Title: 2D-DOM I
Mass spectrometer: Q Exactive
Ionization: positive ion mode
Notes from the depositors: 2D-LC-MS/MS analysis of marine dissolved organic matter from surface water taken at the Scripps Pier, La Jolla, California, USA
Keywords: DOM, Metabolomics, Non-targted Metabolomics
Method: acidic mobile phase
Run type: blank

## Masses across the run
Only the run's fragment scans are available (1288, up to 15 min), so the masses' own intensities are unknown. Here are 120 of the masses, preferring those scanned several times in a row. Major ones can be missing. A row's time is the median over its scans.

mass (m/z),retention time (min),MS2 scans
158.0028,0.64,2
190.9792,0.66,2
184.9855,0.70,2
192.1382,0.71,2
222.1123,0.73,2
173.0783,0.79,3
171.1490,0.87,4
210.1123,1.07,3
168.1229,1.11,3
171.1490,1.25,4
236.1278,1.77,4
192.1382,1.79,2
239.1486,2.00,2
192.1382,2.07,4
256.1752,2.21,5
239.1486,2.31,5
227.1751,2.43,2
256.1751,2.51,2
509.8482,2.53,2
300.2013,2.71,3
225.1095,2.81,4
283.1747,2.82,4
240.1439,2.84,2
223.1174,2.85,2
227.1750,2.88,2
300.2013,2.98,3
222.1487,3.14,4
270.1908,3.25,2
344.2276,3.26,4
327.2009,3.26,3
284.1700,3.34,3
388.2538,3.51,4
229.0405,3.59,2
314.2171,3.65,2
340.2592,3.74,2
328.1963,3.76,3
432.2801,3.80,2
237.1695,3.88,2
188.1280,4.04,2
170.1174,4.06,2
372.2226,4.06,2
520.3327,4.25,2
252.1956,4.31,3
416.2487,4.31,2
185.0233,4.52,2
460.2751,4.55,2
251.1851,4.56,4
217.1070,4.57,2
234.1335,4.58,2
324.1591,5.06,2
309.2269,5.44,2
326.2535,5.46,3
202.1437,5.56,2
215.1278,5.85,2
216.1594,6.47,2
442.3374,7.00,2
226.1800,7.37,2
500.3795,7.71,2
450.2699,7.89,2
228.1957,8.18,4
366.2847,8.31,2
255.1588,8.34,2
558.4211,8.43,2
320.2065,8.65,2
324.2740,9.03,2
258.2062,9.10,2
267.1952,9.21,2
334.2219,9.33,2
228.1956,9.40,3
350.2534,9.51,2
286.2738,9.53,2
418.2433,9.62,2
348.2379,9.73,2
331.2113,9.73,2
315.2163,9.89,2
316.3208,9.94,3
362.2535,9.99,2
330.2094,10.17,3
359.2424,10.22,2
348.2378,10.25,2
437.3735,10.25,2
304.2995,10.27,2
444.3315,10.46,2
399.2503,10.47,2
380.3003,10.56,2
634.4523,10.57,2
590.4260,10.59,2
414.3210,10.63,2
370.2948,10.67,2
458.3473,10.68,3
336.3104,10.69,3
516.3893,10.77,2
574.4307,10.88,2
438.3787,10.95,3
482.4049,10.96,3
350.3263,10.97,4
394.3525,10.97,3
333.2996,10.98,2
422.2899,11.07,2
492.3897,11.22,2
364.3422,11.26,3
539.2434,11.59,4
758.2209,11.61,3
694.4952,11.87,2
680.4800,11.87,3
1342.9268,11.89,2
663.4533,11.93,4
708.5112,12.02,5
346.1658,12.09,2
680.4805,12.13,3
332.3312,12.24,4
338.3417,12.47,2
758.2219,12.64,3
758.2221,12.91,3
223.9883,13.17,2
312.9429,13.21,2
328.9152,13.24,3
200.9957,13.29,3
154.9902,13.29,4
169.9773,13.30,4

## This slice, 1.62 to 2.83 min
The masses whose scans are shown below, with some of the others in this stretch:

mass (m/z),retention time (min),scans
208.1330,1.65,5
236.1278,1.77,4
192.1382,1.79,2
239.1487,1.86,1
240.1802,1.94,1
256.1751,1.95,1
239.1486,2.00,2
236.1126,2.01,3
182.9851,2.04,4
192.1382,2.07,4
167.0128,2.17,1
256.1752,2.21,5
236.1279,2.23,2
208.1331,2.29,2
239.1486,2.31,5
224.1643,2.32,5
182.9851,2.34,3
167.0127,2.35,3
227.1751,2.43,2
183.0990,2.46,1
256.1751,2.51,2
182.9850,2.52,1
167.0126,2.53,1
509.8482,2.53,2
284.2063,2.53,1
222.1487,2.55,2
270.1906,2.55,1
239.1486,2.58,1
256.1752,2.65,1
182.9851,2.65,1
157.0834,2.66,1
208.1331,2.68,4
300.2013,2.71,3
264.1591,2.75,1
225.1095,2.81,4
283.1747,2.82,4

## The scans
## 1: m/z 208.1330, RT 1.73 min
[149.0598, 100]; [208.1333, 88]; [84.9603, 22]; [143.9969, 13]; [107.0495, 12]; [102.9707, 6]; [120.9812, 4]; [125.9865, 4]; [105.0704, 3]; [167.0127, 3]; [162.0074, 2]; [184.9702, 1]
Assigned product ions: 149.0598 C9H9O2+, 107.0495 C7H7O+. The ion is C12H18NO2+.

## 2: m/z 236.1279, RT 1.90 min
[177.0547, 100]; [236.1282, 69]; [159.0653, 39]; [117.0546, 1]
The ion is C13H18NO3+.

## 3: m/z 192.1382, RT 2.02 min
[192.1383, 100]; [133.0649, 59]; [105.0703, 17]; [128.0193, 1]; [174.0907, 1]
Assigned product ions: 133.0649 C9H9O+, 105.0703 C8H9+. The ion is C12H18NO+.
Possible structures for C12H18NO [M]+ (probability):
- 39% trimethyl-[2-(4-methylphenyl)-2-oxoethyl]azanium, Cc1ccc(C(=O)C[N+](C)(C)C)cc1
- 61% not listed

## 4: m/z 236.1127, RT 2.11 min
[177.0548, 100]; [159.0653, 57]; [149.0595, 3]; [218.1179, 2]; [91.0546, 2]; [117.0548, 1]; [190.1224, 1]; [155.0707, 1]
[M+NH4]+ of C9H14O6, probably triacetin, CC(=O)OCC(COC(C)=O)OC(C)=O.

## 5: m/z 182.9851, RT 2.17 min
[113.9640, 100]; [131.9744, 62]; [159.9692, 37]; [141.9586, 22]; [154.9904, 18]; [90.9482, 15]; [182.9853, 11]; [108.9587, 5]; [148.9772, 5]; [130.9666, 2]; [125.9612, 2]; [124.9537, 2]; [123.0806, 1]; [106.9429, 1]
Likely inorganic or metal-containing ion.

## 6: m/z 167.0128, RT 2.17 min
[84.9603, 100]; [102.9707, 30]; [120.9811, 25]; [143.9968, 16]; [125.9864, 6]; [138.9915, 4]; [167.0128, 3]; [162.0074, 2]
Likely inorganic or metal-containing ion.

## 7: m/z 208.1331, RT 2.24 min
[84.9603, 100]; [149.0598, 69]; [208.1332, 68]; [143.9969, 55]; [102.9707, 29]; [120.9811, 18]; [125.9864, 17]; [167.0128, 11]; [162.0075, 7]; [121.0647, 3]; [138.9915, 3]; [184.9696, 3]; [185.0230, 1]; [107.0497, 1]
Tentative composition C12H18NO2+. Some main peaks are unassigned, so the spectrum may be mixed.

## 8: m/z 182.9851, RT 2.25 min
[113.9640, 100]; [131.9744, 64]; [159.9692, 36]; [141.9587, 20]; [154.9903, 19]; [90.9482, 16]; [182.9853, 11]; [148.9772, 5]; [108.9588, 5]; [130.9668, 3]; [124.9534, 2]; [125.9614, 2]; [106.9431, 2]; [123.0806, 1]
Likely inorganic or metal-containing ion.

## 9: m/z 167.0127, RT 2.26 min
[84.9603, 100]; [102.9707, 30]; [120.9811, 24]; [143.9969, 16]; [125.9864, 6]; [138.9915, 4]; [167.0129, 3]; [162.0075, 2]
Likely inorganic or metal-containing ion.

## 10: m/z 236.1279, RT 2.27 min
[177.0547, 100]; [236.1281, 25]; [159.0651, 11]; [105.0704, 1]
Tentative composition C13H18NO3+.

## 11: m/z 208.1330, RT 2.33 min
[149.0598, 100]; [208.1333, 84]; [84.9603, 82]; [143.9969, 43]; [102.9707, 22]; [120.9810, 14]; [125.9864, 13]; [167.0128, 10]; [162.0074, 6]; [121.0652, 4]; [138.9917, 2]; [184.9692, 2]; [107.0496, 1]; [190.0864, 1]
Tentative composition C12H18NO2+.

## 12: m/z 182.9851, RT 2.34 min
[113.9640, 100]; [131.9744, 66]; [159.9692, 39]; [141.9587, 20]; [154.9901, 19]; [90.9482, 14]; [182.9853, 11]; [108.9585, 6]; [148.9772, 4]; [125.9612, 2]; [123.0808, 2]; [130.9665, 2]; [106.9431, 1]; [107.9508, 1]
Likely inorganic or metal-containing ion.

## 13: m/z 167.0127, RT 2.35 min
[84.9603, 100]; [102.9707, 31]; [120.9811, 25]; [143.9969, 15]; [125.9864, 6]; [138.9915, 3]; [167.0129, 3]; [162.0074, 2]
Likely inorganic or metal-containing ion.

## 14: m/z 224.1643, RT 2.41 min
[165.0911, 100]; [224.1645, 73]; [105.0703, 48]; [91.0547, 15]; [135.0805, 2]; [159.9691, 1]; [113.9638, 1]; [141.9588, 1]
Fragments: 165.0911 C10H13O2+, 105.0703 C8H9+, 91.0547 C7H7+. The ion is C13H22NO2+.

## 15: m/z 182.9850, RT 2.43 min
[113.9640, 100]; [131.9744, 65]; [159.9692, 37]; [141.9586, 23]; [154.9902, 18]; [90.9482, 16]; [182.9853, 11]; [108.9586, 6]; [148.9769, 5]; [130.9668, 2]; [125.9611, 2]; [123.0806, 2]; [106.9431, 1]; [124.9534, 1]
Likely inorganic or metal-containing ion.

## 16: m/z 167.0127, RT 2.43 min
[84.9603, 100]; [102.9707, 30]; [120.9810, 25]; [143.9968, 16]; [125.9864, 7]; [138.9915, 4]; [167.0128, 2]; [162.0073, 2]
Likely inorganic or metal-containing ion.

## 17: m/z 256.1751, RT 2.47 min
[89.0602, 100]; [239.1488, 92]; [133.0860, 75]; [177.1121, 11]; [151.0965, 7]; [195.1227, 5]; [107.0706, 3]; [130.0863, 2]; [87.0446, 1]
pentaethylene glycol, OCCOCCOCCOCCOCCO; C10H22O6, [M+NH4]+. No standard was run. Class: Organooxygen compounds.
Possible structures for C10H22O6 [M+NH4]+ (probability):
- 91% pentaethylene glycol, OCCOCCOCCOCCOCCO
- 9% not listed

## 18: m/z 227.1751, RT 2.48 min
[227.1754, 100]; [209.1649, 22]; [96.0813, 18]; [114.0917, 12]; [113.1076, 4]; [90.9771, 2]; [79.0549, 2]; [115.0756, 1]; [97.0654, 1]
Peaks explained: 209.1649 C12H21N2O+, 115.0756 C6H11O2+, 114.0917 C6H12NO+, 113.1076 C6H13N2+, 96.0813 C6H10N+, 79.0549 C6H7+. The ion is C12H23N2O2+.

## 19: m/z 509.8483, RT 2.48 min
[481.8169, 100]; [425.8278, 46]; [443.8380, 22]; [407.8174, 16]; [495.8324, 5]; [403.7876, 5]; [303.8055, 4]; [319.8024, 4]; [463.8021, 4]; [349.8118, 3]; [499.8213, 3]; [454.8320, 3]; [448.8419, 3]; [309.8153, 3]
Likely inorganic or metal-containing ion.

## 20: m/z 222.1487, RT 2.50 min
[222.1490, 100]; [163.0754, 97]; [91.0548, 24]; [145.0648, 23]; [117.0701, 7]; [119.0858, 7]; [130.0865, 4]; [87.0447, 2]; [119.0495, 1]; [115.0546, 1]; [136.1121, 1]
Peaks explained: 163.0754 C10H11O2+, 145.0648 C10H9O+, 117.0701 C9H9+, 91.0548 C7H7+. The ion is C13H20NO2+.

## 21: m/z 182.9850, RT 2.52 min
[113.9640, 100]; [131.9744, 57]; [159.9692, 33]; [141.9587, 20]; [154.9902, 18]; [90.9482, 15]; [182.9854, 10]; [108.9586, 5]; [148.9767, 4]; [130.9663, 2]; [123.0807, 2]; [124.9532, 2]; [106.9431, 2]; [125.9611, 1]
Likely inorganic or metal-containing ion.

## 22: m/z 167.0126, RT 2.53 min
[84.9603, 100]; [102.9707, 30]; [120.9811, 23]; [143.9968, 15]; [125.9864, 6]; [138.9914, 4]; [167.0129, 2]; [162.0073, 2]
Likely inorganic or metal-containing ion.

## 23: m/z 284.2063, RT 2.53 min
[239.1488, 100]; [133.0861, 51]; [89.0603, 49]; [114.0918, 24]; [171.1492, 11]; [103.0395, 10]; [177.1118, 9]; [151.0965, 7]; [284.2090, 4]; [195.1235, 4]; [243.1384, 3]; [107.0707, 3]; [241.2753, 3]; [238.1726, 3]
Fragments: 239.1488 C10H23O6+, 133.0861 C6H13O3+. The ion is C12H30NO6+. Class: Organooxygen compounds.

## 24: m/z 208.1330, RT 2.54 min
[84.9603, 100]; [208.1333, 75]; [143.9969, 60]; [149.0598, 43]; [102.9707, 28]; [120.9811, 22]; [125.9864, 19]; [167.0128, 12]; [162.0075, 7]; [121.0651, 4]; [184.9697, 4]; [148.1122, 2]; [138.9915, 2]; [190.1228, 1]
Tentative composition C12H18NO2+. Some main peaks are unassigned, so the spectrum may be mixed.

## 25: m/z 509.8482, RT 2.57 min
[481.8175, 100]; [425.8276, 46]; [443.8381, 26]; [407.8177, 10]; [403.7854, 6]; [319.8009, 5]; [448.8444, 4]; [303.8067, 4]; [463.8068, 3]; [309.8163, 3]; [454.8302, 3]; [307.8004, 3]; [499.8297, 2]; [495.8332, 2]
Likely inorganic or metal-containing ion.

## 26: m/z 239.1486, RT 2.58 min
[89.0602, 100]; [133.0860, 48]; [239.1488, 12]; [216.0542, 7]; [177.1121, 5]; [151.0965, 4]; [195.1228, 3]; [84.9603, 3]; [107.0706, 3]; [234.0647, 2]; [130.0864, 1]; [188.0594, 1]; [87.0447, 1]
Appears at about the same time as scan 17, and the two masses fit one molecule, C10H22O6, as [M+NH4]+ there and [M+H]+ here. That would make the ion C10H23O6+.

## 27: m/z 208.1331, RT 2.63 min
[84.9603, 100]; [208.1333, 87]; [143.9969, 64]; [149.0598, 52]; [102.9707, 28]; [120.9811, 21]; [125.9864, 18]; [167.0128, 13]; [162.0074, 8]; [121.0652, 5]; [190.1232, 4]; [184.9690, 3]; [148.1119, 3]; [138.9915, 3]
Tentative composition C12H18NO2+. Some main peaks are unassigned, so the spectrum may be mixed.

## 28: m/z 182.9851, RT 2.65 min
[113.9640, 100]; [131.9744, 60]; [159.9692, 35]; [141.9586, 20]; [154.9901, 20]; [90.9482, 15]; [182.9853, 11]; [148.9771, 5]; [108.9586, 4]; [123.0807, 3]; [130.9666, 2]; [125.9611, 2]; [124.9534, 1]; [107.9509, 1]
Likely inorganic or metal-containing ion.

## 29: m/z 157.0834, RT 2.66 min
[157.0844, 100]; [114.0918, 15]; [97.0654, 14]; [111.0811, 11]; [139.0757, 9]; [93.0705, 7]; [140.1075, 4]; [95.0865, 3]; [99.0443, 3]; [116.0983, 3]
Tentative composition C6H14NaO3+. This ion alone may not settle the call.

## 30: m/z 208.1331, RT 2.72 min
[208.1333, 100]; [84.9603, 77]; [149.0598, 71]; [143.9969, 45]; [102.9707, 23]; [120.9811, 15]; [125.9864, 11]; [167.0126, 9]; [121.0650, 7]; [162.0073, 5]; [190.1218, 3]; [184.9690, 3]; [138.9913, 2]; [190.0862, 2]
Tentative composition C12H18NO2+. The call may need more than this one scan.

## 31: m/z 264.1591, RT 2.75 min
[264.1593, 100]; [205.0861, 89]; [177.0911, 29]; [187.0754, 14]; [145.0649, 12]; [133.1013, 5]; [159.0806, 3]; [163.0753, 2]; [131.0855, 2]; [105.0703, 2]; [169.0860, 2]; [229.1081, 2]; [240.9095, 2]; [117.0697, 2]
Assigned ions: 205.0861 C12H13O3+, 187.0754 C12H11O2+, 177.0911 C11H13O2+, 145.0649 C10H9O+, 133.1013 C10H13+. The ion is C15H22NO3+.

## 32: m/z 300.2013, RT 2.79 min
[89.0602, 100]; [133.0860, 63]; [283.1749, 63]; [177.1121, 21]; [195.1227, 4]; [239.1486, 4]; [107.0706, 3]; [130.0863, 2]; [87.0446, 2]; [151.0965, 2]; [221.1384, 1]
Fragment formulas: 283.1749 C12H27O7+, 133.0860 C6H13O3+, 89.0602 C4H9O2+. Hexaethylene glycol, OCCOCCOCCOCCOCCOCCO; C12H26O7, [M+NH4]+. No standard was run.
Possible structures for C12H26O7 [M+NH4]+ (probability):
- 95% Hexaethylene glycol, OCCOCCOCCOCCOCCOCCO
- 5% not listed

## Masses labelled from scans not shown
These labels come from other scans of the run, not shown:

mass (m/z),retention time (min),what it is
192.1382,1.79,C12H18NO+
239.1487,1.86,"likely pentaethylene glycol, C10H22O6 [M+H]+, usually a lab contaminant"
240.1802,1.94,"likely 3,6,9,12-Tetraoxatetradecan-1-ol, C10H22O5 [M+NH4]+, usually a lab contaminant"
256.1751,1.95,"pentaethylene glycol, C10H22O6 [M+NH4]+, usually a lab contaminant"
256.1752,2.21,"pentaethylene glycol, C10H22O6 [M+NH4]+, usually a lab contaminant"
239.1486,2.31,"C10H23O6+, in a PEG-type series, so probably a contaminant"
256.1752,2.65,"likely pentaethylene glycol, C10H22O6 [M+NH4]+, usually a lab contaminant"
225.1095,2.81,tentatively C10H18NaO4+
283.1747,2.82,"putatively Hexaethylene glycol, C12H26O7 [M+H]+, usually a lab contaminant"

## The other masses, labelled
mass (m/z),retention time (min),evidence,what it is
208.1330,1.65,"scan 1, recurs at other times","C12H18NO2+ (perhaps background, or a peak's tail)"
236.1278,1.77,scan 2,C13H18NO3+
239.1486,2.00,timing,"probably [M+H]+ of the molecule that gives 256.1751 (pentaethylene glycol), usually a lab contaminant"
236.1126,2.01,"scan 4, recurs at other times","likely triacetin, C9H14O6 [M+NH4]+ (perhaps background, or a peak's tail)"
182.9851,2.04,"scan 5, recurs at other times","probably an inorganic or metal-containing ion (perhaps background, or a peak's tail)"
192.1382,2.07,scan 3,C12H18NO+
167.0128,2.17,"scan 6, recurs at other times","probably an inorganic or metal-containing ion (perhaps background, or a peak's tail)"
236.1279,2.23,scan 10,tentatively C13H18NO3+
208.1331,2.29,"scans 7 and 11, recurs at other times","tentatively C12H18NO2+ (the spectrum may be mixed) (perhaps background, or a peak's tail)"
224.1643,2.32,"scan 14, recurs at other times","C13H22NO2+ (perhaps background, or a peak's tail)"
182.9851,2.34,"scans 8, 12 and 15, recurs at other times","probably an inorganic or metal-containing ion (perhaps background, or a peak's tail)"
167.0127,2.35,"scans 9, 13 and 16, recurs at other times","probably an inorganic or metal-containing ion (perhaps background, or a peak's tail)"
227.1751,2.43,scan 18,C12H23N2O2+
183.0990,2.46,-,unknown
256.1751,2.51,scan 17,"pentaethylene glycol, C10H22O6 [M+NH4]+, usually a lab contaminant"
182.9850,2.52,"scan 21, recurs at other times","probably an inorganic or metal-containing ion (perhaps background, or a peak's tail)"
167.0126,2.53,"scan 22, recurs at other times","probably an inorganic or metal-containing ion (perhaps background, or a peak's tail)"
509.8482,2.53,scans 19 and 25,probably an inorganic or metal-containing ion
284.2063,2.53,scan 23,C12H30NO6+
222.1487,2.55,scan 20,C13H20NO2+
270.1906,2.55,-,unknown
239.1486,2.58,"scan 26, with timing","probably [M+H]+ of the molecule that gives 256.1751 (pentaethylene glycol), usually a lab contaminant"
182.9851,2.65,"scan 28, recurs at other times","probably an inorganic or metal-containing ion (perhaps background, or a peak's tail)"
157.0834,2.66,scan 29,tentatively C6H14NaO3+
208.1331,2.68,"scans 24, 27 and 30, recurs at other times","tentatively C12H18NO2+ (the spectrum may be mixed) (perhaps background, or a peak's tail)"
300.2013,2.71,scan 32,"Hexaethylene glycol, C12H26O7 [M+NH4]+, usually a lab contaminant"
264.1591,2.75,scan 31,C15H22NO3+

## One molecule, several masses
- At 1.95 min, 2 masses probably come from one molecule, pentaethylene glycol (C10H22O6), usually a lab contaminant: 256.1751 [M+NH4]+ and 239.1486 [M+H]+.
- At 2.51 min, 2 masses probably come from one molecule, pentaethylene glycol (C10H22O6), usually a lab contaminant: 256.1751 [M+NH4]+ and 239.1486 [M+H]+.